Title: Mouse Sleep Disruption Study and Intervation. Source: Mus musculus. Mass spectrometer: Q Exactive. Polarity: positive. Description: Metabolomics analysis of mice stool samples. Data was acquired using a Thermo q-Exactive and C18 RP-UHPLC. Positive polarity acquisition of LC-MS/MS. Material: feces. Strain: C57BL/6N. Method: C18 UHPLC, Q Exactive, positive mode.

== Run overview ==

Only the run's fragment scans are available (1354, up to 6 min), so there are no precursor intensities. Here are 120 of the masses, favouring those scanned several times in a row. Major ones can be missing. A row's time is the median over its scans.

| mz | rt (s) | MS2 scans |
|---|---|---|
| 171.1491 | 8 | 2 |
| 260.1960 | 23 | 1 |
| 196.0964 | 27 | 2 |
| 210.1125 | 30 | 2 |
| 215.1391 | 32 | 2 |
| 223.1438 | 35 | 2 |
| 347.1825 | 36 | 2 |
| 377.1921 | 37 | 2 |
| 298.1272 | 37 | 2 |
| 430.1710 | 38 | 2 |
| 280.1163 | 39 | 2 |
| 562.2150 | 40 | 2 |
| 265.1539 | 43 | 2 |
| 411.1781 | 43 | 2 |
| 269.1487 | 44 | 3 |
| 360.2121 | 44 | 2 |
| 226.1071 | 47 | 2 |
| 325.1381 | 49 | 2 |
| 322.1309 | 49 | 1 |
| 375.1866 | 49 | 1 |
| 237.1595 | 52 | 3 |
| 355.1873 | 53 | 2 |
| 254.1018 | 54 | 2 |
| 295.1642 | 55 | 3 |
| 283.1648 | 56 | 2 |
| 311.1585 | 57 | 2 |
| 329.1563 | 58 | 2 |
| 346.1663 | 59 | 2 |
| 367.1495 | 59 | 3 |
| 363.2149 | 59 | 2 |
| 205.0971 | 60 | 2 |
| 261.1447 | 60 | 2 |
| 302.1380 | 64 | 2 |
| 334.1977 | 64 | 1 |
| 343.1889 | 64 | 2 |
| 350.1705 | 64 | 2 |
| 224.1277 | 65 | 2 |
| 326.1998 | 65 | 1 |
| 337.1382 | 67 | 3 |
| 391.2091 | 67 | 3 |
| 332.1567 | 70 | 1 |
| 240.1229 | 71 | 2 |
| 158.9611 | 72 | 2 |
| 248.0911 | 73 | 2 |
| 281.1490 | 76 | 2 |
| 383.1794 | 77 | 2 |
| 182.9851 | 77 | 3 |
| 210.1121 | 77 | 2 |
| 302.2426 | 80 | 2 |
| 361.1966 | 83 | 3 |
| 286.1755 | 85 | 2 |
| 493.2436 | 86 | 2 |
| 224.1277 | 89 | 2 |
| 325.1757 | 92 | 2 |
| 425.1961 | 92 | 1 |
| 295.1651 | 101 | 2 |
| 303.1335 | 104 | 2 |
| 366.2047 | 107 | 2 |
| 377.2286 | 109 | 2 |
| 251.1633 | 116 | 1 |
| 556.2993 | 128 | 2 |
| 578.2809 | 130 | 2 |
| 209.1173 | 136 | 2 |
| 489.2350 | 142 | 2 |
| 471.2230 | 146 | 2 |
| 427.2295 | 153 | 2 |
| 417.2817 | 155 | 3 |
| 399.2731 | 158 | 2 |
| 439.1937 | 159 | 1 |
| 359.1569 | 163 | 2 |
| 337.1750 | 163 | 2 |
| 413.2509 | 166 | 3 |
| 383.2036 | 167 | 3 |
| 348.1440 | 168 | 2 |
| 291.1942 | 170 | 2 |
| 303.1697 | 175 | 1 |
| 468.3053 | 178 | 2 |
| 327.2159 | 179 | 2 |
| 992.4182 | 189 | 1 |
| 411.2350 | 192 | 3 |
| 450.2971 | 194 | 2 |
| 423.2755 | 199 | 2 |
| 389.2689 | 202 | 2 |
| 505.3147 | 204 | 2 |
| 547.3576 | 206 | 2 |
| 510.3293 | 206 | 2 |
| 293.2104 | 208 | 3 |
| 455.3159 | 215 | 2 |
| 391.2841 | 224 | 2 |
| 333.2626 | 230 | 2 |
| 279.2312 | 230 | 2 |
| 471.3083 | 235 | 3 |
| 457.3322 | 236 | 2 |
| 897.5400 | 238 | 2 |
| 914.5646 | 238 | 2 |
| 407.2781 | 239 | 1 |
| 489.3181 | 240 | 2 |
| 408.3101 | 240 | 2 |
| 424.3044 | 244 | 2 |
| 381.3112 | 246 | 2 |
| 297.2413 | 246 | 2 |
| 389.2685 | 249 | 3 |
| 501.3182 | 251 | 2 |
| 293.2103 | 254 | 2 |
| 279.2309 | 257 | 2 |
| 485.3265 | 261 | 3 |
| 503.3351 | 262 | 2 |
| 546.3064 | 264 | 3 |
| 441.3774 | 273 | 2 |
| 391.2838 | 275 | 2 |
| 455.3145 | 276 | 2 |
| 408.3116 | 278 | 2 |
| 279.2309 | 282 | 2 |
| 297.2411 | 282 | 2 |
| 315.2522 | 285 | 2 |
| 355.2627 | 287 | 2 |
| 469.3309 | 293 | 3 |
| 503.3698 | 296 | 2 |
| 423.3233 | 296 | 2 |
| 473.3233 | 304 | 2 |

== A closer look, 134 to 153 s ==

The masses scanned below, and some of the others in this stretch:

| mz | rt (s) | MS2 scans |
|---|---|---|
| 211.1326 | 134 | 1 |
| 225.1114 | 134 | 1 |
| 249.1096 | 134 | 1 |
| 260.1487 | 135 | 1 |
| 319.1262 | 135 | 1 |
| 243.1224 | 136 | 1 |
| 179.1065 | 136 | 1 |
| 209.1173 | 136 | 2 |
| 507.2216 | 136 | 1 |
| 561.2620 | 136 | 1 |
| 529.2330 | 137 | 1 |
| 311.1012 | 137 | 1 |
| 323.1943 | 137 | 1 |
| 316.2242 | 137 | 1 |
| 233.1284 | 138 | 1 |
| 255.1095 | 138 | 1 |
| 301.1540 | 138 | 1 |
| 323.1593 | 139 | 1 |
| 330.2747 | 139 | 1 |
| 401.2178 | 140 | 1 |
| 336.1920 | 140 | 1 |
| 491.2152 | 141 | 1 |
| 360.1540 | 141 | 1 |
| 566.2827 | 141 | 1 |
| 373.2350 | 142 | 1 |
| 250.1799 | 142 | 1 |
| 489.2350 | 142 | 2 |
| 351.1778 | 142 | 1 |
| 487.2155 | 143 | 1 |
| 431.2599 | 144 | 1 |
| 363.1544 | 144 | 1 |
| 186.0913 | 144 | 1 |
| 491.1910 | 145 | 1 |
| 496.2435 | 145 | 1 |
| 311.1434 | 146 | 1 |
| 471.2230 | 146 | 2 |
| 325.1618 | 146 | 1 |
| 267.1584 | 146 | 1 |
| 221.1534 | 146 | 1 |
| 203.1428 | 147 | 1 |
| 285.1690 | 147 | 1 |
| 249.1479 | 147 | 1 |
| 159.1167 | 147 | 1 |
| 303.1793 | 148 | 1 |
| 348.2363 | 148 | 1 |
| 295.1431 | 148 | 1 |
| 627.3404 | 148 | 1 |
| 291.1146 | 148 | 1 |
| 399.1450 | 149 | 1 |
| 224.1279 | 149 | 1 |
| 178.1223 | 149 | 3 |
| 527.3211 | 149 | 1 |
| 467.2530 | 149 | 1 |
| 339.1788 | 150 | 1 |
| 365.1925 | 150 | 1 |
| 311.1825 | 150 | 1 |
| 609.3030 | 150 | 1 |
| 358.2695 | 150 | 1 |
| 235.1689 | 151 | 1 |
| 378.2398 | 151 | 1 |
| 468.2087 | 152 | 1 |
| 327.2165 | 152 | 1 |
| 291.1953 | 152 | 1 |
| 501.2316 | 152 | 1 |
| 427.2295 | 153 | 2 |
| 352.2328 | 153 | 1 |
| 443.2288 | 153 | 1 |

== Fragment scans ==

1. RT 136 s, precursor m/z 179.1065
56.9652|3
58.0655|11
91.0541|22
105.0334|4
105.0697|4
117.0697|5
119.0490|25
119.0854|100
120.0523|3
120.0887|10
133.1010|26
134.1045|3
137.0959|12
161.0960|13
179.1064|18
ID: Ion C11H15O2+, likely [M+H]+ of C11H14O2; structure open.
Peak assignments: 91.0541 C7H7+; 105.0334 C7H5O+; 105.0697 C8H9+; 117.0697 C9H9+; 119.0490 C8H7O+; 119.0854 C9H11+; 133.1010 C10H13+; 137.0959 C9H13O+; 161.0960 C11H13O+; 179.1064 C11H15O2+ (precursor)

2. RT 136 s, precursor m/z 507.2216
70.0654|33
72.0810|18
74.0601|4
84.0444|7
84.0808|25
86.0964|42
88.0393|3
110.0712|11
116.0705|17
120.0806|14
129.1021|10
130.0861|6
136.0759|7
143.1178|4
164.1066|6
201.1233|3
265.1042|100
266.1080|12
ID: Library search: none. No confident formula. Fragments with one fitting formula: 136.0759 C8H10NO+, 120.0806 C8H10N+, 116.0705 C5H10NO2+, 86.0964 C5H12N+, 84.0808 C5H10N+, 84.0444 C4H6NO+, 72.0810 C4H10N+, 70.0654 C4H8N+. Often a marker: 86.0964 (leucine or isoleucine immonium), 84.0808 (lysine or pipecolate immonium), 70.0654 (proline immonium); isomers are possible.

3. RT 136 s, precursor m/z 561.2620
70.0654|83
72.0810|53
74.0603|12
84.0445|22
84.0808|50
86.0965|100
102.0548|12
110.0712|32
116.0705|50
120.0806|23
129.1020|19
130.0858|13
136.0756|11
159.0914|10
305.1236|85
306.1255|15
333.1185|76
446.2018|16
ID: Ion formula probably C24H38N6NaO8+. Another ion of the same compound would help confirm this.
Peak assignments: 70.0654 C4H8N+; 72.0810 C4H10N+; 74.0603 C3H8NO+; 84.0445 C4H6NO+; 84.0808 C5H10N+; 86.0965 C5H12N+; 102.0548 C4H8NO2+; 110.0712 C5H8N3+; 116.0705 C5H10NO2+; 120.0806 C8H10N+; 129.1020 C6H13N2O+; 136.0756 C8H10NO+; 159.0914 C10H11N2+

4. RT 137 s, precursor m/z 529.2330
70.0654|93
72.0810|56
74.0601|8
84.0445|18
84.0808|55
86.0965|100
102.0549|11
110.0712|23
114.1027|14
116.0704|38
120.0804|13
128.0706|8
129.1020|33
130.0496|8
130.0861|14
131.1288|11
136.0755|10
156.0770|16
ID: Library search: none. No confident formula. Fragments with one fitting formula: 131.1288 C5H15N4+, 130.0496 C5H8NO3+, 120.0804 C8H10N+, 116.0704 C5H10NO2+, 102.0549 C4H8NO2+, 86.0965 C5H12N+, 84.0808 C5H10N+, 84.0445 C4H6NO+, 74.0601 C3H8NO+, 72.0810 C4H10N+, 70.0654 C4H8N+. Often a marker: 84.0808 (lysine or pipecolate immonium), 84.0445 (glutamate or glutamine fragment), 70.0654 (proline immonium); isomers are possible.

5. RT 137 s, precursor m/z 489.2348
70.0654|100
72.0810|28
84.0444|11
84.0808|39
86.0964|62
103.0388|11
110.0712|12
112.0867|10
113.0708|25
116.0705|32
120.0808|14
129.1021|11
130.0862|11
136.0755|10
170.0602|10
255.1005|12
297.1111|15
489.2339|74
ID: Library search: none. Candidate ion formulas, none certain: C24H33N4O7+ 0.11. Fragments with one fitting formula: 120.0808 C8H10N+, 116.0705 C5H10NO2+, 113.0708 C5H9N2O+, 103.0388 C4H7O3+, 86.0964 C5H12N+, 84.0808 C5H10N+, 84.0444 C4H6NO+, 72.0810 C4H10N+, 70.0654 C4H8N+. Often a marker: 86.0964 (leucine or isoleucine immonium), 84.0808 (lysine or pipecolate immonium), 70.0654 (proline immonium); isomers are possible.

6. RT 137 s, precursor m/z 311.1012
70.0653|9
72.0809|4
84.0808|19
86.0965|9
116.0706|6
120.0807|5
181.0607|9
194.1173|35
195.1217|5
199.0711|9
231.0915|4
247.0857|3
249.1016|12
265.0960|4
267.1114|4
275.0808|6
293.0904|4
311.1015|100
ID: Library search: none. No confident formula. Mass differences fit H2O to 293.0904, 2 H2O to 275.0808, CO2 to 267.1114, CH2O2 to 265.0960. Fragments with one fitting formula: 120.0807 C8H10N+, 116.0706 C5H10NO2+, 86.0965 C5H12N+, 84.0808 C5H10N+, 72.0809 C4H10N+, 70.0653 C4H8N+. Often a marker: 86.0965 (leucine or isoleucine immonium), 84.0808 (lysine or pipecolate immonium), 70.0653 (proline immonium); isomers are possible.

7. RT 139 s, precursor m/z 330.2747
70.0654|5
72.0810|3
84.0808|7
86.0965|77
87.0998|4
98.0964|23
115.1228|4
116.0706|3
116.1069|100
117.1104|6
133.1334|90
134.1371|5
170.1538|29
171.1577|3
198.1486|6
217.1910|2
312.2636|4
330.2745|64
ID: Ion C17H36N3O3+, likely [M+H]+ of C17H35N3O3; structure open. Likely class: Carboxylic acids and derivatives.
Peak assignments: 70.0654 C4H8N+; 84.0808 C5H10N+; 86.0965 C5H12N+; 98.0964 C6H12N+; 115.1228 C6H15N2+; 116.1069 C6H14NO+; 133.1334 C6H17N2O+; 170.1538 C10H20NO+; 198.1486 C11H20NO2+; 330.2745 C17H36N3O3+ (precursor)

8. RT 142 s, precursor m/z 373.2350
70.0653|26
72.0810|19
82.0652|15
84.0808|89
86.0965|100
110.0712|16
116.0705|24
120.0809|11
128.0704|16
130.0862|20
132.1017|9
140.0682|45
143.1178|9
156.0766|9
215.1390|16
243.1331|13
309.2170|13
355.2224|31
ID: Ion C18H33N2O6+, likely [M+H]+ of C18H32N2O6; structure open. Likely class: Carboxylic acids and derivatives.
Peak assignments: 70.0653 C4H8N+; 72.0810 C4H10N+; 82.0652 C5H8N+; 84.0808 C5H10N+; 86.0965 C5H12N+; 116.0705 C5H10NO2+; 120.0809 C8H10N+; 128.0704 C6H10NO2+; 132.1017 C6H14NO2+; 143.1178 C7H15N2O+; 215.1390 C10H19N2O3+; 243.1331 C11H19N2O4+; 309.2170 C17H29N2O3+; 355.2224 C18H31N2O5+

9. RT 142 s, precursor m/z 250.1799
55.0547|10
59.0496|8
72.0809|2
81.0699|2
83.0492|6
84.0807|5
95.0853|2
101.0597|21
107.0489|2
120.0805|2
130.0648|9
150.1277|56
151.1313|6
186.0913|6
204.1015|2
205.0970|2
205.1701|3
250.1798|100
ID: The ion is C15H24NO2+.
Peak assignments: 55.0547 C4H7+; 59.0496 C3H7O+; 83.0492 C5H7O+; 84.0807 C5H10N+; 101.0597 C5H9O2+; 130.0648 C9H8N+; 150.1277 C10H16N+; 250.1798 C15H24NO2+ (precursor)

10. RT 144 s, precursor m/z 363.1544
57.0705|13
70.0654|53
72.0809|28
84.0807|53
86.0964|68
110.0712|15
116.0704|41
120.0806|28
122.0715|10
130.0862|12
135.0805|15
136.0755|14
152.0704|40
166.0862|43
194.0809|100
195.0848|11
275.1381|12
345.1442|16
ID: Ion C18H23N2O6+, likely [M+H]+ of C18H22N2O6; structure open.
Peak assignments: 57.0705 C4H9+; 70.0654 C4H8N+; 72.0809 C4H10N+; 84.0807 C5H10N+; 86.0964 C5H12N+; 116.0704 C5H10NO2+; 120.0806 C8H10N+; 135.0805 C9H11O+; 136.0755 C8H10NO+; 152.0704 C8H10NO2+; 166.0862 C9H12NO2+; 194.0809 C10H12NO3+; 275.1381 C15H19N2O3+; 345.1442 C18H21N2O5+

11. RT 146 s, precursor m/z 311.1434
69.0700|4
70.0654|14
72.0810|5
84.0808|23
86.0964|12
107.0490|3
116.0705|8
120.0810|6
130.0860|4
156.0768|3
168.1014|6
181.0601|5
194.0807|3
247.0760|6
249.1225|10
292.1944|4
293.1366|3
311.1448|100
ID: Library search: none. Candidate ion formulas, none certain: C11H23N2O8+ 0.45; C15H23N2O3S+ 0.08. Fragments with one fitting formula: 120.0810 C8H10N+, 116.0705 C5H10NO2+, 86.0964 C5H12N+, 84.0808 C5H10N+, 72.0810 C4H10N+, 70.0654 C4H8N+, 69.0700 C5H9+. Often a marker: 120.0810 (phenylalanine immonium), 86.0964 (leucine or isoleucine immonium), 84.0808 (lysine or pipecolate immonium); isomers are possible.

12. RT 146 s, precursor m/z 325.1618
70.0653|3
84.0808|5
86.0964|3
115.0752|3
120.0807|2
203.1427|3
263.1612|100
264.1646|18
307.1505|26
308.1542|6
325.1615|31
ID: Ion C15H26NaO6+, likely [M+Na]+ of C15H26O6; structure open.
Peak assignments: 263.1612 C14H24NaO3+; 307.1505 C15H24NaO5+; 325.1615 C15H26NaO6+ (precursor)

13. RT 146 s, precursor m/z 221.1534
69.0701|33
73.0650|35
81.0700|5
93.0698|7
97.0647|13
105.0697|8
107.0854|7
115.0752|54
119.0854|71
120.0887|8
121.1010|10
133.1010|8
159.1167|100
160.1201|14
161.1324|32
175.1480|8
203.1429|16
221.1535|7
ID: Ion C14H21O2+, likely [M+H]+ of C14H20O2; structure open.
Peak assignments: 69.0701 C5H9+; 73.0650 C4H9O+; 81.0700 C6H9+; 93.0698 C7H9+; 97.0647 C6H9O+; 105.0697 C8H9+; 107.0854 C8H11+; 115.0752 C6H11O2+; 119.0854 C9H11+; 121.1010 C9H13+; 133.1010 C10H13+; 159.1167 C12H15+; 161.1324 C12H17+; 175.1480 C13H19+; 203.1429 C14H19O+; 221.1535 C14H21O2+ (precursor)

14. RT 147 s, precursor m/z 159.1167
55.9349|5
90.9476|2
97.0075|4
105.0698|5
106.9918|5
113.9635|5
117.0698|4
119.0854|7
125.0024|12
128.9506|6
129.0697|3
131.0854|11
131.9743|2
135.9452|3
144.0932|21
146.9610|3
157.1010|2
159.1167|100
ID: Ion formula probably C12H15+.
Peak assignments: 105.0698 C8H9+; 117.0698 C9H9+; 119.0854 C9H11+; 129.0697 C10H9+; 131.0854 C10H11+; 144.0932 C11H12+•; 159.1167 C12H15+ (precursor)

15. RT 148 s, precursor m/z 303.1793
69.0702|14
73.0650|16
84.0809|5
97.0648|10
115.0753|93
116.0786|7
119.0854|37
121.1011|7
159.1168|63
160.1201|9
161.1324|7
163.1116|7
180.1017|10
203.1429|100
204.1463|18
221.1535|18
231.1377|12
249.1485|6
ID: Appears at about the same time as scan 12, and together they fit one molecule, C15H26O6, as [M+Na]+ there and [M+H]+ here. That would make the ion C15H27O6+.
Peak assignments: 69.0702 C5H9+; 73.0650 C4H9O+; 97.0648 C6H9O+; 115.0753 C6H11O2+; 119.0854 C9H11+; 121.1011 C9H13+; 159.1168 C12H15+; 161.1324 C12H17+; 163.1116 C11H15O+; 203.1429 C14H19O+; 221.1535 C14H21O2+; 231.1377 C15H19O2+; 249.1485 C15H21O3+

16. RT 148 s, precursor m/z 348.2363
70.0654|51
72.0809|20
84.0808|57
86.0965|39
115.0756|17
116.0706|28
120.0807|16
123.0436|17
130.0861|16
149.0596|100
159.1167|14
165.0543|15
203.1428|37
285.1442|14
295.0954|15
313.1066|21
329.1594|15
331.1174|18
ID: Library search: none. Candidate ion formulas, none certain: C17H34NO6+ 0.27. Fragments with one fitting formula: 159.1167 C12H15+, 120.0807 C8H10N+, 116.0706 C5H10NO2+, 115.0756 C6H11O2+, 86.0965 C5H12N+, 84.0808 C5H10N+, 72.0809 C4H10N+, 70.0654 C4H8N+. Often a marker: 120.0807 (phenylalanine immonium), 86.0965 (leucine or isoleucine immonium), 84.0808 (lysine or pipecolate immonium); isomers are possible.

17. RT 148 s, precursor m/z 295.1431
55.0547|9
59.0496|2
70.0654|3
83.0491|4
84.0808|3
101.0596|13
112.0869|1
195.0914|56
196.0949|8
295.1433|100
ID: [M+H]+ of C18H18N2O2; best candidate, uncertain: 5-(2-phenylbenzimidazol-1-yl)pentanoic acid, O=C(O)CCCCn1c(-c2ccccc2)nc2ccccc21.
Candidates for C18H18N2O2 [M+H]+, with the chance of each: 5-(2-phenylbenzimidazol-1-yl)pentanoic acid, O=C(O)CCCCn1c(-c2ccccc2)nc2ccccc21: 0.62; 5-(acridin-9-ylamino)pentanoic acid, O=C(O)CCCCNc1c2ccccc2nc2ccccc12: 0.03; something else: 0.35
Peak assignments: 55.0547 C4H7+; 59.0496 C3H7O+; 70.0654 C4H8N+; 83.0491 C5H7O+; 84.0808 C5H10N+; 101.0596 C5H9O2+; 195.0914 C13H11N2+; 295.1433 C18H19N2O2+ (precursor)

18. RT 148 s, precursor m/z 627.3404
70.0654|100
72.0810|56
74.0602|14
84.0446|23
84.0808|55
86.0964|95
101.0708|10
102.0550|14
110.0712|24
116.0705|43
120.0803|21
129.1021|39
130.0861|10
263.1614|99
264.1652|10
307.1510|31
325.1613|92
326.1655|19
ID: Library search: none. No confident formula. Fragments with one fitting formula: 120.0803 C8H10N+, 116.0705 C5H10NO2+, 102.0550 C4H8NO2+, 101.0708 C4H9N2O+, 86.0964 C5H12N+, 84.0808 C5H10N+, 84.0446 C4H6NO+, 74.0602 C3H8NO+, 72.0810 C4H10N+, 70.0654 C4H8N+. Often a marker: 120.0803 (phenylalanine immonium), 86.0964 (leucine or isoleucine immonium), 84.0808 (lysine or pipecolate immonium); isomers are possible.

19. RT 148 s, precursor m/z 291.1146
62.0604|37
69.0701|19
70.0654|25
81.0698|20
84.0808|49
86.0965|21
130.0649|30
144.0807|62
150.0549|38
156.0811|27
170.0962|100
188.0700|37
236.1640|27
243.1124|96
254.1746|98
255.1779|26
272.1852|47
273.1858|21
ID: Reads as calcium adduct ion (CaC9H23N4O2S+).

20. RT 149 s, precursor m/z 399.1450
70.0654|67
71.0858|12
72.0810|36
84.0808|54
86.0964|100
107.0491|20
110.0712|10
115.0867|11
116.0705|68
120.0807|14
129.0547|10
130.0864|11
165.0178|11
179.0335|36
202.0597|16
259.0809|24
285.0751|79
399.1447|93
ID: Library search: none. Candidate ion formulas, none certain: C23H19N4O3+ 0.24; C15H23N6O5S+ 0.20. Fragments with one fitting formula: 120.0807 C8H10N+, 116.0705 C5H10NO2+, 115.0867 C5H11N2O+, 86.0964 C5H12N+, 84.0808 C5H10N+, 72.0810 C4H10N+, 71.0858 C5H11+, 70.0654 C4H8N+. Often a marker: 86.0964 (leucine or isoleucine immonium), 84.0808 (lysine or pipecolate immonium), 70.0654 (proline immonium); isomers are possible.

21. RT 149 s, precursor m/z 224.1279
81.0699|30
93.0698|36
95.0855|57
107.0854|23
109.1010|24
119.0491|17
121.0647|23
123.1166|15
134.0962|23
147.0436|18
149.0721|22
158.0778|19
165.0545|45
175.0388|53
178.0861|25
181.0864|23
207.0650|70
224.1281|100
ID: Ion formula probably C12H18NO3+.
Peak assignments: 81.0699 C6H9+; 93.0698 C7H9+; 95.0855 C7H11+; 107.0854 C8H11+; 109.1010 C8H13+; 119.0491 C8H7O+; 121.0647 C8H9O+; 123.1166 C9H15+; 147.0436 C9H7O2+; 165.0545 C9H9O3+; 178.0861 C10H12NO2+; 181.0864 C10H13O3+; 224.1281 C12H18NO3+ (precursor)

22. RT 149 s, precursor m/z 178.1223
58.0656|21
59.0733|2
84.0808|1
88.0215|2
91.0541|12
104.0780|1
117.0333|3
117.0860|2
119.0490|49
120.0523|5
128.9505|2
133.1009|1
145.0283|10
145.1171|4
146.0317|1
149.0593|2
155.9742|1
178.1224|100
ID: The ion is C11H16NO+. A better scan would help confirm this.
Candidates for C11H16NO [M]+, with the chance of each: (3-formylphenyl)methyl-trimethylazanium, C[N+](C)(C)Cc1cccc(C=O)c1: 0.31; (2-formylphenyl)methyl-trimethylazanium, C[N+](C)(C)Cc1ccccc1C=O: 0.25; trimethyl(phenacyl)azanium, C[N+](C)(C)CC(=O)c1ccccc1: 0.14; (4-formylphenyl)methyl-trimethylazanium, C[N+](C)(C)Cc1ccc(C=O)cc1: 0.03; something else: 0.27
Peak assignments: 58.0656 C3H8N+; 91.0541 C7H7+; 119.0490 C8H7O+; 178.1224 C11H16NO+ (precursor)

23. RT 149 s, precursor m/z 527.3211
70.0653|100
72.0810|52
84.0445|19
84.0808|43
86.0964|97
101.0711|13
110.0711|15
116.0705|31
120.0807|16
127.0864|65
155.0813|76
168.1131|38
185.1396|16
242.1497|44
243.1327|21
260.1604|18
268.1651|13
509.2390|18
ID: Ion C24H43N6O7+, likely [M+H]+ of C24H42N6O7; structure open. Likely class: Polypeptides.
Peak assignments: 70.0653 C4H8N+; 72.0810 C4H10N+; 84.0445 C4H6NO+; 84.0808 C5H10N+; 86.0964 C5H12N+; 101.0711 C4H9N2O+; 110.0711 C5H8N3+; 116.0705 C5H10NO2+; 120.0807 C8H10N+; 127.0864 C6H11N2O+; 155.0813 C7H11N2O2+; 168.1131 C8H14N3O+; 185.1396 C8H17N4O+; 242.1497 C11H20N3O3+; 243.1327 C11H19N2O4+; 260.1604 C11H22N3O4+; 268.1651 C13H22N3O3+

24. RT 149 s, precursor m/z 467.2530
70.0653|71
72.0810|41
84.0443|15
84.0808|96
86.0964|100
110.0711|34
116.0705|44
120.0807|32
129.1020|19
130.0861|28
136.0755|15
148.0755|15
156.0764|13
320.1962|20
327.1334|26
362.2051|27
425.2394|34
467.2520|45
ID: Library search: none. No confident formula. Fragments with one fitting formula: 156.0764 C6H10N3O2+, 120.0807 C8H10N+, 116.0705 C5H10NO2+, 86.0964 C5H12N+, 84.0808 C5H10N+, 84.0443 C4H6NO+, 72.0810 C4H10N+, 70.0653 C4H8N+. Often a marker: 120.0807 (phenylalanine immonium), 86.0964 (leucine or isoleucine immonium), 84.0808 (lysine or pipecolate immonium); isomers are possible.

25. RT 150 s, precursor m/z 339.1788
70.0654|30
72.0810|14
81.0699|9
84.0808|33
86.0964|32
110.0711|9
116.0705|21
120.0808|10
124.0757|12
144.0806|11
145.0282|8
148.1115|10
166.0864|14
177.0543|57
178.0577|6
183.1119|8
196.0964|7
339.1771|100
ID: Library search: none. Candidate ion formulas, none certain: C12H28N4O5P+ 0.61. Top candidate: [M+H]+ of C12H27N4O5P. Under C12H28N4O5P+: assigned product ions: 183.1119 C9H15N2O2+, 166.0864 C9H12NO2+, 148.1115 C10H14N+, 144.0806 C10H10N+, 124.0757 C7H10NO+, 120.0808 C8H10N+, 116.0705 C5H10NO2+, 110.0711 C5H8N3+, 86.0964 C5H12N+, 84.0808 C5H10N+, 81.0699 C6H9+, 72.0810 C4H10N+, 70.0654 C4H8N+.

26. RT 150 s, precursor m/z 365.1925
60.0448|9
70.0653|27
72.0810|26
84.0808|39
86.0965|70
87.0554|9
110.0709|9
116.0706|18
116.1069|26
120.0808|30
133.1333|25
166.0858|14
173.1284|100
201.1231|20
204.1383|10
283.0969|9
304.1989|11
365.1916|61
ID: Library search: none. No confident formula. Fragments with one fitting formula: 133.1333 C6H17N2O+, 120.0808 C8H10N+, 116.0706 C5H10NO2+, 110.0709 C5H8N3+, 87.0554 C3H7N2O+, 86.0965 C5H12N+, 84.0808 C5H10N+, 72.0810 C4H10N+, 70.0653 C4H8N+, 60.0448 C2H6NO+. Often a marker: 120.0808 (phenylalanine immonium), 86.0965 (leucine or isoleucine immonium), 84.0808 (lysine or pipecolate immonium); isomers are possible.

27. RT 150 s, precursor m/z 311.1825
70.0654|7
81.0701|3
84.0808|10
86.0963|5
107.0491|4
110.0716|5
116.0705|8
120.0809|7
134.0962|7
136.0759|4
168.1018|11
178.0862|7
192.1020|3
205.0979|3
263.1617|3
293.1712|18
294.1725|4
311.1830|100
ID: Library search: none. No confident formula. Mass differences fit H2O to 293.1712. Fragments with one fitting formula: 136.0759 C8H10NO+, 134.0962 C9H12N+, 120.0809 C8H10N+, 116.0705 C5H10NO2+, 86.0963 C5H12N+, 84.0808 C5H10N+, 81.0701 C6H9+, 70.0654 C4H8N+. Often a marker: 136.0759 (tyrosine immonium), 120.0809 (phenylalanine immonium), 86.0963 (leucine or isoleucine immonium); isomers are possible.

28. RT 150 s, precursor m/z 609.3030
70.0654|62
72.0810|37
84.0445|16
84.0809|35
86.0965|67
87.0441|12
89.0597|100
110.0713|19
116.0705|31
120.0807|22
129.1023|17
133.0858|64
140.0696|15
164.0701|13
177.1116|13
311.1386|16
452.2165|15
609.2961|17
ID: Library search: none. No confident formula. Fragments with one fitting formula: 120.0807 C8H10N+, 116.0705 C5H10NO2+, 89.0597 C4H9O2+, 87.0441 C4H7O2+, 86.0965 C5H12N+, 84.0809 C5H10N+, 84.0445 C4H6NO+, 72.0810 C4H10N+, 70.0654 C4H8N+. Often a marker: 120.0807 (phenylalanine immonium), 89.0597 (polyethylene glycol unit), 86.0965 (leucine or isoleucine immonium); isomers are possible.

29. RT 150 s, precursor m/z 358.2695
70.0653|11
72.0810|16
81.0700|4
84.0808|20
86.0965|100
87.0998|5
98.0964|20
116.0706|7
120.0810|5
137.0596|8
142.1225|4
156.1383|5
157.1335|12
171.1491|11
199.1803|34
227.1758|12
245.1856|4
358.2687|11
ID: Ion C18H36N3O4+, likely [M+H]+ of C18H35N3O4; structure open.
Candidates for C18H35N3O4 [M+H]+, with the chance of each: Leu-leu-leu, CC(C)CC(N)C(=O)NC(CC(C)C)C(=O)NC(CC(C)C)C(=O)O: 0.15; Ile-Ile-Ile, CCC(C)C(N)C(=O)NC(C(=O)NC(C(=O)O)C(C)CC)C(C)CC: 0.04; something else: 0.81
Peak assignments: 70.0653 C4H8N+; 72.0810 C4H10N+; 81.0700 C6H9+; 84.0808 C5H10N+; 86.0965 C5H12N+; 98.0964 C6H12N+; 116.0706 C5H10NO2+; 120.0810 C8H10N+; 137.0596 C8H9O2+; 142.1225 C8H16NO+; 156.1383 C9H18NO+; 157.1335 C8H17N2O+; 171.1491 C9H19N2O+; 199.1803 C11H23N2O+; 227.1758 C12H23N2O2+; 245.1856 C12H25N2O3+; 358.2687 C18H36N3O4+ (precursor)

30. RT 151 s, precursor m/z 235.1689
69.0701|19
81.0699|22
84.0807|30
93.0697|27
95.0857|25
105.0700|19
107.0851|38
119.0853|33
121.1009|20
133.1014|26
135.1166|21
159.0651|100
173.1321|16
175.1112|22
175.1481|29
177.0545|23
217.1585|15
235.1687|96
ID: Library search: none. No confident formula. Mass differences fit H2O to 217.1585, C2H4O2 to 175.1481. Fragments with one fitting formula: 173.1321 C13H17+, 135.1166 C10H15+, 133.1014 C10H13+, 121.1009 C9H13+, 119.0853 C9H11+, 107.0851 C8H11+, 105.0700 C8H9+, 95.0857 C7H11+, 93.0697 C7H9+, 84.0807 C5H10N+, 81.0699 C6H9+, 69.0701 C5H9+. Often a marker: 84.0807 (lysine or pipecolate immonium); isomers are possible.

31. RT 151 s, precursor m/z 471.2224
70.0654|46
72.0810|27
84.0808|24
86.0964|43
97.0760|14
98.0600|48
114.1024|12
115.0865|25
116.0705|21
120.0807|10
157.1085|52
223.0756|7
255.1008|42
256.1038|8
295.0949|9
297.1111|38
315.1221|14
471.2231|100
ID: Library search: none. No confident formula. Fragments with one fitting formula: 120.0807 C8H10N+, 116.0705 C5H10NO2+, 115.0865 C5H11N2O+, 97.0760 C5H9N2+, 86.0964 C5H12N+, 84.0808 C5H10N+, 72.0810 C4H10N+, 70.0654 C4H8N+. Often a marker: 120.0807 (phenylalanine immonium), 86.0964 (leucine or isoleucine immonium), 84.0808 (lysine or pipecolate immonium); isomers are possible.

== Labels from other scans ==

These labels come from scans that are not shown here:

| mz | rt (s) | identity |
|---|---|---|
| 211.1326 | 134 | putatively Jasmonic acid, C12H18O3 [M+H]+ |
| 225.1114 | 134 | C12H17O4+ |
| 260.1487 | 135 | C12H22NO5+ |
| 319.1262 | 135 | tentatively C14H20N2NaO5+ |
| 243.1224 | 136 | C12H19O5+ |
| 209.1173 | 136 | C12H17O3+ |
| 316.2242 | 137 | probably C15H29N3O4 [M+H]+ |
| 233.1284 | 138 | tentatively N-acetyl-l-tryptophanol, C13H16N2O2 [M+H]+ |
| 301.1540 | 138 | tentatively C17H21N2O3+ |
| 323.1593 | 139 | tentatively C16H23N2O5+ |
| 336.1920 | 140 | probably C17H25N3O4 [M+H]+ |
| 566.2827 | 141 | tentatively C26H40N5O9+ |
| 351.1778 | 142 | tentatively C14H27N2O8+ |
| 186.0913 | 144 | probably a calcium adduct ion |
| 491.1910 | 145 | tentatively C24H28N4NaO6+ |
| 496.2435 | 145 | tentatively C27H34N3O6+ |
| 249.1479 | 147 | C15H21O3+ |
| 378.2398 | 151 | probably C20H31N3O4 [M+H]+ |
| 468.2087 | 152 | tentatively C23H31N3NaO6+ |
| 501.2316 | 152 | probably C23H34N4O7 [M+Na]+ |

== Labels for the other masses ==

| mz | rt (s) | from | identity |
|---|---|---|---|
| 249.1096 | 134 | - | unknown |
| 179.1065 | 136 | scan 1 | probably C11H14O2 [M+H]+ |
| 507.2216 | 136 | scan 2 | unknown |
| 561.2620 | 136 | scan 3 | tentatively C24H38N6NaO8+ |
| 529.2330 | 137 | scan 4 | unknown |
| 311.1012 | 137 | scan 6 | unknown |
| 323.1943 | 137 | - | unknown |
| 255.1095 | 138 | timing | probably [M+Na]+ of the molecule that gives 233.1284 (tentatively N-acetyl-l-tryptophanol) |
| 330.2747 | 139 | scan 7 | probably C17H35N3O3 [M+H]+ |
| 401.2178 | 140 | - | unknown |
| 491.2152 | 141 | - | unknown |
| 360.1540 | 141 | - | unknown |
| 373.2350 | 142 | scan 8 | probably C18H32N2O6 [M+H]+ |
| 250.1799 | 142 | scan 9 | C15H24NO2+ |
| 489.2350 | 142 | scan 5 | unknown |
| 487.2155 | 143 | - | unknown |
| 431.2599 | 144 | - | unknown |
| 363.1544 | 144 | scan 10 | probably C18H22N2O6 [M+H]+ |
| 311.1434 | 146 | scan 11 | unknown |
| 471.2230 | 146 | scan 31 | unknown |
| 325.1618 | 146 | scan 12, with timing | probably [M+Na]+ of the molecule that gives 303.1793 (C15H26O6) |
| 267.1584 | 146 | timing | probably [M+H-2H2O]+ of the molecule that gives 303.1793 (C15H26O6) |
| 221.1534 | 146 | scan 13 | probably C14H20O2 [M+H]+ |
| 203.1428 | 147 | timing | probably [M+H-H2O]+ of the molecule that gives 221.1534 (C14H20O2) |
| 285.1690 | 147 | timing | probably [M+H-H2O]+ of the molecule that gives 303.1793 (C15H26O6) |
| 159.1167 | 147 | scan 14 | tentatively C12H15+ |
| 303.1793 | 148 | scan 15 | probably C15H26O6 [M+H]+ |
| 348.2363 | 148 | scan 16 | unknown |
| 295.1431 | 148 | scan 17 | tentatively 5-(2-phenylbenzimidazol-1-yl)pentanoic acid, C18H18N2O2 [M+H]+ |
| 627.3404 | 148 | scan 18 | unknown |
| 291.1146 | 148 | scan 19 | probably a calcium adduct ion |
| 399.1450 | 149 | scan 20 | unknown |
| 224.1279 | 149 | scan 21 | tentatively C12H18NO3+ |
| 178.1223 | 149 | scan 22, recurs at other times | probably C11H16NO+ (perhaps background, or a peak's tail) |
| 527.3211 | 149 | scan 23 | probably C24H42N6O7 [M+H]+ |
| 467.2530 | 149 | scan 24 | unknown |
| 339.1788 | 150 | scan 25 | unknown |
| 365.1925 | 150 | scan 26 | unknown |
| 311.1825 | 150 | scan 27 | unknown |
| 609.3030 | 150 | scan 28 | unknown |
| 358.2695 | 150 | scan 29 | probably C18H35N3O4 [M+H]+ |
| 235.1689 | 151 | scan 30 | unknown |
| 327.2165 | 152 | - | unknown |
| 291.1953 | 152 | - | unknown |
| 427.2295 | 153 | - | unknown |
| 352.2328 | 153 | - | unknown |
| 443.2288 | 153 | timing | probably [M+H-2H2O]+ of the molecule that gives 501.2316 (C23H34N4O7) |

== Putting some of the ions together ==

- At 138 s, 2 masses probably come from one molecule, tentatively N-acetyl-l-tryptophanol (C13H16N2O2): 233.1284 [M+H]+ and 255.1095 [M+Na]+.
- At 146 s, 2 masses probably come from one molecule, C14H20O2: 221.1534 [M+H]+ and 203.1428 [M+H-H2O]+.
- At 148 s, 4 masses probably come from one molecule, C15H26O6: 303.1793 [M+H]+, 325.1618 [M+Na]+, 285.1690 [M+H-H2O]+ and 267.1584 [M+H-2H2O]+.
- At 152 s, 2 masses probably come from one molecule, C23H34N4O7: 501.2316 [M+Na]+ and 443.2288 [M+H-2H2O]+.